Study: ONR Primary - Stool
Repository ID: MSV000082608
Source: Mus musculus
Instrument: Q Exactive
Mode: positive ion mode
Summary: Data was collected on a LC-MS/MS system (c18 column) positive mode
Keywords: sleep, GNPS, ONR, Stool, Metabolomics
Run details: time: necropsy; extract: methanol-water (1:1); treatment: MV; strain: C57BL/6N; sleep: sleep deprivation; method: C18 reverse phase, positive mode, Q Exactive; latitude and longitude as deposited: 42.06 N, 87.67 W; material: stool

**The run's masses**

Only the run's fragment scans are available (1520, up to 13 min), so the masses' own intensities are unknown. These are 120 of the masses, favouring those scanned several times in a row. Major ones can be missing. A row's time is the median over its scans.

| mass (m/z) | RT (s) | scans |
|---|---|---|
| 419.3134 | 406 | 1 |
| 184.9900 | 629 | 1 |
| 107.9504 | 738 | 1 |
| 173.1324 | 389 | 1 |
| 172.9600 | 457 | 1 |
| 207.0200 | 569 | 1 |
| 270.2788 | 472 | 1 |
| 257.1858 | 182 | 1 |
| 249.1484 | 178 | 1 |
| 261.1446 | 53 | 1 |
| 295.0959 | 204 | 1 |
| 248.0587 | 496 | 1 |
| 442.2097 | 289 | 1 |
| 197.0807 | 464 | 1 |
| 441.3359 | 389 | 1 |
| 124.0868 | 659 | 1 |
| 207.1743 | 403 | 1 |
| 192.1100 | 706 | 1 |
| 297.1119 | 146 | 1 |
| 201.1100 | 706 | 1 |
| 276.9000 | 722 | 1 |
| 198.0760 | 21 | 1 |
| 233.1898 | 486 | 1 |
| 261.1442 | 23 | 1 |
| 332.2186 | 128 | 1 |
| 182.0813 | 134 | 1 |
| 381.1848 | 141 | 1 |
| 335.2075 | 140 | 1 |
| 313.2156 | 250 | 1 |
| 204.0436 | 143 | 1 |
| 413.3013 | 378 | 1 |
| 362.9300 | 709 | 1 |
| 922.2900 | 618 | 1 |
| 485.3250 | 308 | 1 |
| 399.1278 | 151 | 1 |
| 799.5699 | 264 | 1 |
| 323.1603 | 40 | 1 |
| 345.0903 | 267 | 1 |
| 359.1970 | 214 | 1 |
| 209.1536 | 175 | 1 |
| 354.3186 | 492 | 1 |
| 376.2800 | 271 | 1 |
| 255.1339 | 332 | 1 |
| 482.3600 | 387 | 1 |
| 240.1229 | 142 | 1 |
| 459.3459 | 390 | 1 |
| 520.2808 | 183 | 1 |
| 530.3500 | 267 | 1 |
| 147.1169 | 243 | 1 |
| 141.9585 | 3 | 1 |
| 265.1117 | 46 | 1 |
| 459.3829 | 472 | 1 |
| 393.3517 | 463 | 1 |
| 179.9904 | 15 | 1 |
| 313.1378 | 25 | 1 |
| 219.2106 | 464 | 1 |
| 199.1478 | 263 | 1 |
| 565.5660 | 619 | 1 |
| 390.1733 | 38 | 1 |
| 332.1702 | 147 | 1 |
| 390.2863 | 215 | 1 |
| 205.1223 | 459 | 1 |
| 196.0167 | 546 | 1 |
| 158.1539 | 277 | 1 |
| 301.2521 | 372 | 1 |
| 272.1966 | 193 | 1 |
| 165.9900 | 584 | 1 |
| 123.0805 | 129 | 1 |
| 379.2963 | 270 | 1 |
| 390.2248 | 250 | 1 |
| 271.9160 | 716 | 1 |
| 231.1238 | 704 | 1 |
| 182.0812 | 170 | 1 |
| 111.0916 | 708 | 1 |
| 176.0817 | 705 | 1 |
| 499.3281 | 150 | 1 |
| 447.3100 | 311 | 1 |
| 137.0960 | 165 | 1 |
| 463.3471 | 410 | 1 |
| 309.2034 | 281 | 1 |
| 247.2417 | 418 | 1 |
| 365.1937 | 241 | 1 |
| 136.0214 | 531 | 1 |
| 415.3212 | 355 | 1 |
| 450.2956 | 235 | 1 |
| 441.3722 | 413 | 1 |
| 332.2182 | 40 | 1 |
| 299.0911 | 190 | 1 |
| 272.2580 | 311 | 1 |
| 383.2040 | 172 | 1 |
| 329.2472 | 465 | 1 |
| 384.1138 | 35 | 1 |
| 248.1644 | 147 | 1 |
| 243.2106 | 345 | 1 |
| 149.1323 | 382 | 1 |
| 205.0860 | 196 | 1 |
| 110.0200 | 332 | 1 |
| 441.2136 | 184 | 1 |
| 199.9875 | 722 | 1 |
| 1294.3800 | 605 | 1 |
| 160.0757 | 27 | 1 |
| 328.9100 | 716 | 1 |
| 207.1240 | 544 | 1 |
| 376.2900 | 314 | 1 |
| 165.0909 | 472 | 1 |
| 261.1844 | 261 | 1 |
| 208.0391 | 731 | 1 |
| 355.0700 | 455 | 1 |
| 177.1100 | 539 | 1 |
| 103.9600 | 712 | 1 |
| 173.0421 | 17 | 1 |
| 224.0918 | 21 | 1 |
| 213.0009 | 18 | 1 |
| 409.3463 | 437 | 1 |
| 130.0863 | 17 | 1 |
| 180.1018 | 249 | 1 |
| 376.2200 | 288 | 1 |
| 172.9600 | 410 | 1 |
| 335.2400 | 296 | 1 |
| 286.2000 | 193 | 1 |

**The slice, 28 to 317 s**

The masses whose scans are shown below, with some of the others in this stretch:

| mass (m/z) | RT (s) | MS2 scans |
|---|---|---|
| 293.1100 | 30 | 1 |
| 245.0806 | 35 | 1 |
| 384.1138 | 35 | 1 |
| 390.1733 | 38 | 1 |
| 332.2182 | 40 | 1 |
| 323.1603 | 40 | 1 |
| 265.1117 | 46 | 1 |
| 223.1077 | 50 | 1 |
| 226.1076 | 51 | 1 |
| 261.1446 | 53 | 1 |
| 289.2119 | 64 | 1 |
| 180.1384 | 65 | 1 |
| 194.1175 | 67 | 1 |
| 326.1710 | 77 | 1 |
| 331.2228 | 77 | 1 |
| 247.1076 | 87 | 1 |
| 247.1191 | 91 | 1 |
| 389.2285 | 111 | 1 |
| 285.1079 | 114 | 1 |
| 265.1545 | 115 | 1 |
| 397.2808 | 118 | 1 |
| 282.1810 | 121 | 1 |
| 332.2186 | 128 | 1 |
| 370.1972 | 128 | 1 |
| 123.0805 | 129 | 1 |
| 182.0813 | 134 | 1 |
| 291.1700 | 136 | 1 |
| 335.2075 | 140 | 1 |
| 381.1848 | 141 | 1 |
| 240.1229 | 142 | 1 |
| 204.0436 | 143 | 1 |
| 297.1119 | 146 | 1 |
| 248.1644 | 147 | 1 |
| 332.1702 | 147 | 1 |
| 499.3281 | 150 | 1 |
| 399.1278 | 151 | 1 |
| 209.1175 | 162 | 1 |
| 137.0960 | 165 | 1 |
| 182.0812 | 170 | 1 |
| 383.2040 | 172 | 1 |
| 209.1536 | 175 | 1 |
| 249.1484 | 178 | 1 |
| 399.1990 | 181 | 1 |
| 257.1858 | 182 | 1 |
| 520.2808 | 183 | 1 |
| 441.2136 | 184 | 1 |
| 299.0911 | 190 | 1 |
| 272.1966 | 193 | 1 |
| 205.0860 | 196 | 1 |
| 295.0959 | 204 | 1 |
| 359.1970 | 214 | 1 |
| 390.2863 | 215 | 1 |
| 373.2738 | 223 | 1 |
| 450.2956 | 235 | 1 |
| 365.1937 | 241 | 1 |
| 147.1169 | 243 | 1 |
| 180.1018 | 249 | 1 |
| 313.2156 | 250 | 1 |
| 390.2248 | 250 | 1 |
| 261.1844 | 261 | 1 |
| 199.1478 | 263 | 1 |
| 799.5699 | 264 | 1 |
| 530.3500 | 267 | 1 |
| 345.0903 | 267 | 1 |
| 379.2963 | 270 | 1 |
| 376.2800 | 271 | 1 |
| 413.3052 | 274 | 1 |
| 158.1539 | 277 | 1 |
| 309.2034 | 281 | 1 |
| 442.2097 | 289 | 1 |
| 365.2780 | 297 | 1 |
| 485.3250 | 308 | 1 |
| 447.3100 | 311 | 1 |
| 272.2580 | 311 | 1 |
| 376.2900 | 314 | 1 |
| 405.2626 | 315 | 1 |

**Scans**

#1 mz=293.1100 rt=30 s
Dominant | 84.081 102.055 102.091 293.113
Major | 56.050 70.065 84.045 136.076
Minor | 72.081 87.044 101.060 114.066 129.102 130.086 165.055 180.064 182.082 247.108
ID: Candidate ion formulas, none certain: C9H17N4O7+ 0.08. Small ions: 136.076 C8H10NO+, 129.102 C6H13N2O+, 114.066 C4H8N3O+, 102.091 C5H12NO+, 102.055 C4H8NO2+, 101.060 C5H9O2+, 87.044 C4H7O2+, 84.081 C5H10N+, 84.045 C4H6NO+, 72.081 C4H10N+, 70.065 C4H8N+, 56.050 C3H6N+.

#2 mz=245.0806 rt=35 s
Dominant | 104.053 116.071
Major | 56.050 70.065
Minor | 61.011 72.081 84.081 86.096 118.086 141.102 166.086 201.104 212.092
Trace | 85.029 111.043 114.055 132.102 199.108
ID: Small ions: 141.102 C7H13N2O+, 118.086 C5H12NO2+, 116.071 C5H10NO2+, 86.096 C5H12N+, 84.081 C5H10N+, 72.081 C4H10N+, 70.065 C4H8N+, 56.050 C3H6N+.

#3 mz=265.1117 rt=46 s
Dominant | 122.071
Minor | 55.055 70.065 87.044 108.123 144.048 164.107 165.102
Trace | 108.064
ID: The ion is C12H17N4OS+. Estimated probability 0.99. Likely class: Diazines.
Annotated peaks: 55.055 = C4H7+; 70.065 = C4H8N+; 122.071 = C6H8N3+; 144.048 = C6H10NOS+; 164.107 = C10H14NO+; 165.102 = C9H13N2O+

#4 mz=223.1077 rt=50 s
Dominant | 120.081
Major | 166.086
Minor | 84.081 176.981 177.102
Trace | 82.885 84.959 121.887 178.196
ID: [M+H]+ of C11H14N2O3: Glycyl-phenylalanine, NCC(=O)NC(Cc1ccccc1)C(=O)O, or an isomer much like it. Estimated probability 0.92. Likely class: Carboxylic acids and derivatives.
Annotated peaks: 84.081 = C5H10N+; 120.081 = C8H10N+; 166.086 = C9H12NO2+; 177.102 = C10H13N2O+

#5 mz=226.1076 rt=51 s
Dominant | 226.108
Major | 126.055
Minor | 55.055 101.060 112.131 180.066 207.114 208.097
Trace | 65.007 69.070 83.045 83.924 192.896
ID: C11H16NO4+; most likely C11H15NO4 as [M+H]+. No structure assigned. Estimated probability 0.90.
Chance of each structure for C11H15NO4 [M+H]+: 5-(3-hydroxy-2-methyl-4-oxo-1-pyridinyl)pentanoic acid, Cc1c(O)c(=O)ccn1CCCCC(=O)O: 0.17; Cc1cc(O)cc(=O)n1CCCCC(=O)O (in silico): 0.06; not listed: 0.77
Annotated peaks: 55.055 = C4H7+; 69.070 = C5H9+; 101.060 = C5H9O2+; 126.055 = C6H8NO2+; 180.066 = C9H10NO3+; 208.097 = C11H14NO3+; 226.108 = C11H16NO4+ precursor

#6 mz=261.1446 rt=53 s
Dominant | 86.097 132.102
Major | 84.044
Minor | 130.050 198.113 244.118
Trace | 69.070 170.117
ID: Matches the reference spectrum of gamma-Glutamylleucine. Formula C11H20N2O5, ion [M+H]+, structure CC(C)CC(NC(=O)CCC(N)C(=O)O)C(=O)O. Isomers are not excluded. Compound class: Organic acids and derivatives / Carboxylic acids and derivatives.
Annotated peaks: 84.044 = C4H6NO+; 86.097 = C5H12N+; 130.050 = C5H8NO3+; 132.102 = C6H14NO2+; 170.117 = C9H16NO2+; 198.113 = C10H16NO3+; 244.118 = C11H18NO5+

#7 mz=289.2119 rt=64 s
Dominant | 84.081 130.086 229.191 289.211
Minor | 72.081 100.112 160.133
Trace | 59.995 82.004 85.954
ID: C14H29N2O4+; most likely C14H28N2O4 as [M+H]+. No structure assigned. Estimated probability 0.96. Likely class: Carboxylic acids and derivatives.
Annotated peaks: 72.081 = C4H10N+; 84.081 = C5H10N+; 100.112 = C6H14N+; 130.086 = C6H12NO2+; 160.133 = C8H18NO2+; 229.191 = C12H25N2O2+; 289.211 = C14H29N2O4+ precursor

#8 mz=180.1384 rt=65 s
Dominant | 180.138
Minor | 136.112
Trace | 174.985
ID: The ion is C11H18NO+. Estimated probability 0.99.
Annotated peaks: 136.112 = C9H14N+; 180.138 = C11H18NO+ precursor

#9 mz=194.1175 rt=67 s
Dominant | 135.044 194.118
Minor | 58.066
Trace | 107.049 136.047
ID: C11H16NO2+; most likely C11H16NO2 as [M]+. No structure assigned. Estimated probability 0.88.
Chance of each structure for C11H16NO2 [M]+: (4-carboxyphenyl)methyl-trimethylazanium, C[N+](C)(C)Cc1ccc(C(=O)O)cc1: 0.50; (3-carboxyphenyl)methyl-trimethylazanium, C[N+](C)(C)Cc1cccc(C(=O)O)c1: 0.06; not listed: 0.44
Annotated peaks: 58.066 = C3H8N+; 107.049 = C7H7O+; 135.044 = C8H7O2+; 194.118 = C11H16NO2+ precursor

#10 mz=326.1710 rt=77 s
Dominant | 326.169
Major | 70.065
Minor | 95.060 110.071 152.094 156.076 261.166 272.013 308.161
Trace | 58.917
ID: C15H24N3O5+; most likely C15H23N3O5 as [M+H]+. No structure assigned. Estimated probability 0.83. Likely class: Carboxylic acids and derivatives.
Chance of each structure for C15H23N3O5 [M+H]+: O=C(O)CCCCCCCC(=O)NC(Cc1cnc[nH]1)C(=O)O (in silico): 0.18; not listed: 0.82
Annotated peaks: 70.065 = C4H8N+; 95.060 = C5H7N2+; 110.071 = C5H8N3+; 152.094 = C8H12N2O+•; 156.076 = C6H10N3O2+; 308.161 = C15H22N3O4+; 326.169 = C15H24N3O5+ precursor

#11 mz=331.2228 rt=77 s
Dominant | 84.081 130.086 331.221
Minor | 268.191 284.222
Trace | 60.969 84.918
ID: C16H31N2O5+; most likely C16H30N2O5 as [M+H]+. No structure assigned. Estimated probability 0.96. Likely class: Carboxylic acids and derivatives.
Chance of each structure for C16H30N2O5 [M+H]+: NC(CCCCNC(=O)CCCCCCCCC(=O)O)C(=O)O (in silico): 0.12; NCCCCC(NC(=O)CCCCCCCCC(=O)O)C(=O)O (in silico): 0.07; not listed: 0.81
Annotated peaks: 84.081 = C5H10N+; 130.086 = C6H12NO2+; 268.191 = C15H26NO3+; 331.221 = C16H31N2O5+ precursor

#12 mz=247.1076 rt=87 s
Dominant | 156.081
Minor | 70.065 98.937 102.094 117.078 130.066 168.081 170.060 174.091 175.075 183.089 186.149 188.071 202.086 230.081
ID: C13H15N2O3+; most likely C13H14N2O3 as [M+H]+. No structure assigned. Estimated probability 0.94.
Chance of each structure for C13H14N2O3 [M+H]+: O=C(O)C1Cc2c([nH]c3ccccc23)C(CO)N1: 0.36; N-Acetyltryptophan, CC(=O)NC(Cc1c[nH]c2ccccc12)C(=O)O: 0.04; not listed: 0.60
Annotated peaks: 70.065 = C4H8N+; 130.066 = C9H8N+; 156.081 = C11H10N+; 168.081 = C12H10N+; 170.060 = C11H8NO+; 174.091 = C11H12NO+; 175.075 = C11H11O2+; 188.071 = C11H10NO2+; 202.086 = C12H12NO2+; 230.081 = C13H12NO3+

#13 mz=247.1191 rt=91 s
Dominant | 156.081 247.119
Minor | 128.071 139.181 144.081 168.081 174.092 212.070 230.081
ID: Formula only (level 4): ion C12H15N4O2+; adduct uncertain.
Annotated peaks: 128.071 = C6H10NO2+; 144.081 = C10H10N+; 156.081 = C11H10N+; 174.092 = C11H12NO+; 247.119 = C12H15N4O2+ precursor

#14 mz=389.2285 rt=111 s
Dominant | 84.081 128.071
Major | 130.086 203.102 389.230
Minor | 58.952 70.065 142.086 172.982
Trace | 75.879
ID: C18H33N2O7+; most likely C18H32N2O7 as [M+H]+. No structure assigned. Estimated probability 0.92. Likely class: Carboxylic acids and derivatives.
Annotated peaks: 70.065 = C4H8N+; 84.081 = C5H10N+; 128.071 = C6H10NO2+; 130.086 = C6H12NO2+; 142.086 = C7H12NO2+; 172.982 = C4HN2O6+; 203.102 = C8H15N2O4+; 389.230 = C18H33N2O7+ precursor

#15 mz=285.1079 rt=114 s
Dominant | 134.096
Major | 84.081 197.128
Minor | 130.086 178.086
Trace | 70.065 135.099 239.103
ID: Formula only (level 4): C12H16N2O6, [M+H]+.
Annotated peaks: 84.081 = C5H10N+; 130.086 = C6H12NO2+; 134.096 = C9H12N+; 178.086 = C10H12NO2+; 197.128 = C10H17N2O2+

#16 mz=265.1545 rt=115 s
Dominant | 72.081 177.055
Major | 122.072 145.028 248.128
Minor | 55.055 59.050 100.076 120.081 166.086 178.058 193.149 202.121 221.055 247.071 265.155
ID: C14H20N2O3, seen as [M+H]+; assigned to Feruloylputrescine, COc1cc(C=CC(=O)NCCCCN)ccc1O. Estimated probability 0.90. Likely class: Cinnamic acids and derivatives.
Chance of each structure for C14H20N2O3 [M+H]+: Feruloylputrescine, COc1cc(C=CC(=O)NCCCCN)ccc1O: 0.90; not listed: 0.10
Annotated peaks: 55.055 = C4H7+; 59.050 = C3H7O+; 72.081 = C4H10N+ (*CCCCN); 100.076 = C5H10NO+; 120.081 = C8H10N+; 145.028 = C9H5O2+; 166.086 = C9H12NO2+; 177.055 = C10H9O3+ feruloyl acylium; 248.128 = C14H18NO3+; 265.155 = C14H21N2O3+ precursor

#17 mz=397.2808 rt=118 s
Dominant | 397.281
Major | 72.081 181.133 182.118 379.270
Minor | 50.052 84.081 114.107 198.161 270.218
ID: Best ion formula, uncertain: C20H37N4O4+. Estimated probability 0.84.
Annotated peaks: 72.081 = C4H10N+; 84.081 = C5H10N+; 181.133 = C10H17N2O+; 182.118 = C10H16NO2+; 198.161 = C10H20N3O+; 270.218 = C14H28N3O2+; 379.270 = C20H35N4O3+; 397.281 = C20H37N4O4+ precursor

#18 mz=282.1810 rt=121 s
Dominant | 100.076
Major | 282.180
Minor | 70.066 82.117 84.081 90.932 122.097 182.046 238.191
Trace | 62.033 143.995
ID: The ion is C14H24N3O3+. Estimated probability 0.98.
Annotated peaks: 70.066 = C4H8N+; 84.081 = C5H10N+; 100.076 = C5H10NO+; 122.097 = C8H12N+; 238.191 = C13H24N3O+; 282.180 = C14H24N3O3+ precursor

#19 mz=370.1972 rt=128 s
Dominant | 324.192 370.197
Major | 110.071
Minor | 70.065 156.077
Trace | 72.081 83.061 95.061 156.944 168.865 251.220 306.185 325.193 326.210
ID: C17H28N3O6+; most likely C17H27N3O6 as [M+H]+. No structure assigned. Estimated probability 0.88. Likely class: Carboxylic acids and derivatives.
Chance of each structure for C17H27N3O6 [M+H]+: O=C(O)CCCCCCCCC(O)C(=O)NC(Cc1cnc[nH]1)C(=O)O (in silico): 0.09; O=C(O)CCCCCCCC(O)CC(=O)NC(Cc1cnc[nH]1)C(=O)O (in silico): 0.05; not listed: 0.86
Annotated peaks: 70.065 = C4H8N+; 95.061 = C5H7N2+; 110.071 = C5H8N3+; 156.077 = C6H10N3O2+; 324.192 = C16H26N3O4+; 370.197 = C17H28N3O6+ precursor

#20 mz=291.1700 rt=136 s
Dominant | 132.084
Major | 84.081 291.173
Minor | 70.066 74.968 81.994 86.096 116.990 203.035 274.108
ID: Small ions: 86.096 C5H12N+, 84.081 C5H10N+, 70.066 C4H8N+.

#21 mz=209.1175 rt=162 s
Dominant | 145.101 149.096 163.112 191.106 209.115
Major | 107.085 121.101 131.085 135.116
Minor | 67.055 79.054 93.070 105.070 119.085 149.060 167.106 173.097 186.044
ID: Tentative: 2-Methyl-3-methoxy-4-phenylbutyric acid (C12H16O3, [M+H]+), COC(Cc1ccccc1)C(C)C(=O)O, or a close isomer.
Annotated peaks: 67.055 = C5H7+; 79.054 = C6H7+; 93.070 = C7H9+; 105.070 = C8H9+; 107.085 = C8H11+; 119.085 = C9H11+; 121.101 = C9H13+; 131.085 = C10H11+; 135.116 = C10H15+; 145.101 = C11H13+; 149.060 = C9H9O2+; 149.096 = C10H13O+; 163.112 = C11H15O+; 167.106 = C10H15O2+; 173.097 = C12H13O+; 191.106 = C12H15O2+; 209.115 = C12H17O3+ precursor

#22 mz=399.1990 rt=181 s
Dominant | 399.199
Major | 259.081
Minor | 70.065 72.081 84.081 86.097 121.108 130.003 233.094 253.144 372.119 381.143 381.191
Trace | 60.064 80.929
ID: Best formula C22H24F2N4O as [M+H]+; not identified further.
Annotated peaks: 70.065 = C4H8N+; 72.081 = C4H10N+; 84.081 = C5H10N+; 86.097 = C5H12N+; 233.094 = C15H11N3+•; 253.144 = C15H17N4+; 259.081 = C15H11F2NO+•; 399.199 = C22H25F2N4O+ precursor

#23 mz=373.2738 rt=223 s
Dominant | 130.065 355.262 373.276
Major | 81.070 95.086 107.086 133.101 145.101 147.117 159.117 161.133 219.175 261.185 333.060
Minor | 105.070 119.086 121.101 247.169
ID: Small ions: 161.133 C12H17+, 159.117 C12H15+, 147.117 C11H15+, 145.101 C11H13+, 133.101 C10H13+, 130.065 C9H8N+, 121.101 C9H13+, 119.086 C9H11+, 107.086 C8H11+, 105.070 C8H9+, 95.086 C7H11+, 81.070 C6H9+.

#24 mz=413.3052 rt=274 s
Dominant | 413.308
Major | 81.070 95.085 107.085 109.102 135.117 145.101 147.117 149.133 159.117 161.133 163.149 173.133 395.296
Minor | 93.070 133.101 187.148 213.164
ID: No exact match. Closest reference: Dehydroeburicoic acid, C=C(CCC(C(=O)O)C1CCC2(C)C3=CCC4C(C)(CCC(O)C4(C)C)C3=CCC12C)C(C)C ([M+H]+ 469.3676), shifted by -56.0626 (-C4H8). Ion C27H41O3+, neutral C27H40O3. The scaffold is a hypothesis.
Annotated peaks: 81.070 = C6H9+; 93.070 = C7H9+; 95.085 = C7H11+; 107.085 = C8H11+; 109.102 = C8H13+; 133.101 = C10H13+; 135.117 = C10H15+; 145.101 = C11H13+; 147.117 = C11H15+; 149.133 = C11H17+; 159.117 = C12H15+; 161.133 = C12H17+; 163.149 = C12H19+; 173.133 = C13H17+; 187.148 = C14H19+; 213.164 = C16H21+; 395.296 = C27H39O2+; 413.308 = C27H41O3+ precursor

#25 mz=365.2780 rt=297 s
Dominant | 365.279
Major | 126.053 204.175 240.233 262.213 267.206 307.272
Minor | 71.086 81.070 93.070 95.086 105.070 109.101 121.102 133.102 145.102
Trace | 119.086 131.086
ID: The ion is C19H38N2NaO3+. This ion alone may not settle the call. Estimated probability 0.97.
Annotated peaks: 71.086 = C5H11+; 81.070 = C6H9+; 93.070 = C7H9+; 95.086 = C7H11+; 105.070 = C8H9+; 109.101 = C8H13+; 119.086 = C9H11+; 121.102 = C9H13+; 126.053 = C4H9NNaO2+; 131.086 = C10H11+; 133.102 = C10H13+; 145.102 = C11H13+; 262.213 = C15H29NNaO+; 267.206 = C15H27N2O2+; 307.272 = C17H36N2NaO+; 365.279 = C19H38N2NaO3+ precursor

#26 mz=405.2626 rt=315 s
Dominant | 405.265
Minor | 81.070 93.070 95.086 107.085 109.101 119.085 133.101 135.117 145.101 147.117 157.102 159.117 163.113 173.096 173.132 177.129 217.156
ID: The ion is C24H37O5+. Estimated probability 0.99. Likely class: Steroids and steroid derivatives.
Annotated peaks: 81.070 = C6H9+; 93.070 = C7H9+; 95.086 = C7H11+; 107.085 = C8H11+; 109.101 = C8H13+; 119.085 = C9H11+; 133.101 = C10H13+; 135.117 = C10H15+; 145.101 = C11H13+; 147.117 = C11H15+; 157.102 = C12H13+; 159.117 = C12H15+; 163.113 = C11H15O+; 173.096 = C12H13O+; 173.132 = C13H17+; 405.265 = C24H37O5+ precursor

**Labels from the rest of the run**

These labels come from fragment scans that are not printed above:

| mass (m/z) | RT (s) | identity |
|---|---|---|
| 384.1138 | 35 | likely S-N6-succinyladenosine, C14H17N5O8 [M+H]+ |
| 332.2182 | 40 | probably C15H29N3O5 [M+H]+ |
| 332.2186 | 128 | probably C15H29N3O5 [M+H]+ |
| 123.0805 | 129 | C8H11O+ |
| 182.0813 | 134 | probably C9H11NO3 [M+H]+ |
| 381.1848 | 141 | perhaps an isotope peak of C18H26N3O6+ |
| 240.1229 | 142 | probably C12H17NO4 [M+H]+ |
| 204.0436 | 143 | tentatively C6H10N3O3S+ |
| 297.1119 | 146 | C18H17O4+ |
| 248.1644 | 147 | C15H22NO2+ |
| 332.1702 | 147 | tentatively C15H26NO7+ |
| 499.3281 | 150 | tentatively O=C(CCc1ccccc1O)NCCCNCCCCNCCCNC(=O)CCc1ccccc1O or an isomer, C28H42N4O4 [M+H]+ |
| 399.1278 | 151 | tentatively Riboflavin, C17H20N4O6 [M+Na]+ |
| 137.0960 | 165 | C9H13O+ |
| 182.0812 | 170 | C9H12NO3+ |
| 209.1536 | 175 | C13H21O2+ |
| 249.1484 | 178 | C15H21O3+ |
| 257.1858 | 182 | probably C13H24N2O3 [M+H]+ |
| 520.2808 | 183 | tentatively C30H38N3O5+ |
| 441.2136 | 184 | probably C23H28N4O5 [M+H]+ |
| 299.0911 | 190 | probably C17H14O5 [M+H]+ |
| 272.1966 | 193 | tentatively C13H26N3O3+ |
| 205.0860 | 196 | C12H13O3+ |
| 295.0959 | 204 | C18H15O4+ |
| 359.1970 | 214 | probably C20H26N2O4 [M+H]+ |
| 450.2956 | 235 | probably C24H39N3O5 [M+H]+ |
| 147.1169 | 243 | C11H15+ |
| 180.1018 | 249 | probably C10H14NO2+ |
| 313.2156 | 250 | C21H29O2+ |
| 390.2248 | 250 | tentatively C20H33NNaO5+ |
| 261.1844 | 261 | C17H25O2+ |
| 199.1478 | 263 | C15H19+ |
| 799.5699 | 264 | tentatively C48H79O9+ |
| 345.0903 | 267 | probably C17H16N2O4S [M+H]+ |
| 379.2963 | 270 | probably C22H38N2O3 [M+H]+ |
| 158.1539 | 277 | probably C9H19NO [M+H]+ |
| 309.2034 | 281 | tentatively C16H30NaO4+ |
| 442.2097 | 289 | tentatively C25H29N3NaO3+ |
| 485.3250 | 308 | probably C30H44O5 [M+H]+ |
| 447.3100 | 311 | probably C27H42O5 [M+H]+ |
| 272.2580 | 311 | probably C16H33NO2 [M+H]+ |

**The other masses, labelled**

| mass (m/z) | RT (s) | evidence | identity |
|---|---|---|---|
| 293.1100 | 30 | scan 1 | unlabelled |
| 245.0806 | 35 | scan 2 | unlabelled |
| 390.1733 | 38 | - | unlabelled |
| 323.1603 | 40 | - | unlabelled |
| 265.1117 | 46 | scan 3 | C12H17N4OS+ |
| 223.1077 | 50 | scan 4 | Glycyl-phenylalanine or an isomer, C11H14N2O3 [M+H]+ |
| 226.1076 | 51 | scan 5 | probably C11H15NO4 [M+H]+ |
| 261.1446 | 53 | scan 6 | putatively gamma-Glutamylleucine or an isomer, C11H20N2O5 [M+H]+ |
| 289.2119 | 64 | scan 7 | probably C14H28N2O4 [M+H]+ |
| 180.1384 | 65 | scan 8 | C11H18NO+ |
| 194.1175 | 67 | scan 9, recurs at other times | probably C11H16NO2 [M]+ (perhaps background, or a peak's tail) |
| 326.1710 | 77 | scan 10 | probably C15H23N3O5 [M+H]+ |
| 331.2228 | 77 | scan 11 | probably C16H30N2O5 [M+H]+ |
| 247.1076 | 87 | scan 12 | probably C13H14N2O3 [M+H]+ |
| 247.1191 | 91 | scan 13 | C12H15N4O2+ |
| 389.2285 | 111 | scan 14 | probably C18H32N2O7 [M+H]+ |
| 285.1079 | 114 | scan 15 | probably C12H16N2O6 [M+H]+ |
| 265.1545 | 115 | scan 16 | Feruloylputrescine, C14H20N2O3 [M+H]+ |
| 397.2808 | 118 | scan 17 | tentatively C20H37N4O4+ |
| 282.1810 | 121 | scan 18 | C14H24N3O3+ |
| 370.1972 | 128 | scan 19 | probably C17H27N3O6 [M+H]+ |
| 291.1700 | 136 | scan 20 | unlabelled |
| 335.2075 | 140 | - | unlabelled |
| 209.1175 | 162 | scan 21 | tentatively 2-Methyl-3-methoxy-4-phenylbutyric acid or an isomer, C12H16O3 [M+H]+ |
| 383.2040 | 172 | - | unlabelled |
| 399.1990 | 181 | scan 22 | probably C22H24F2N4O [M+H]+ |
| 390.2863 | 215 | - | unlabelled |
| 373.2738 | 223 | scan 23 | unlabelled |
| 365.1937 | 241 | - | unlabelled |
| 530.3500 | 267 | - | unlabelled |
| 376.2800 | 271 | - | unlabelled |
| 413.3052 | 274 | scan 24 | probably C27H40O3 [M+H]+ |
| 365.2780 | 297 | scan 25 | probably C19H38N2NaO3+ |
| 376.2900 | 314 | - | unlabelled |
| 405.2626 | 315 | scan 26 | C24H37O5+ |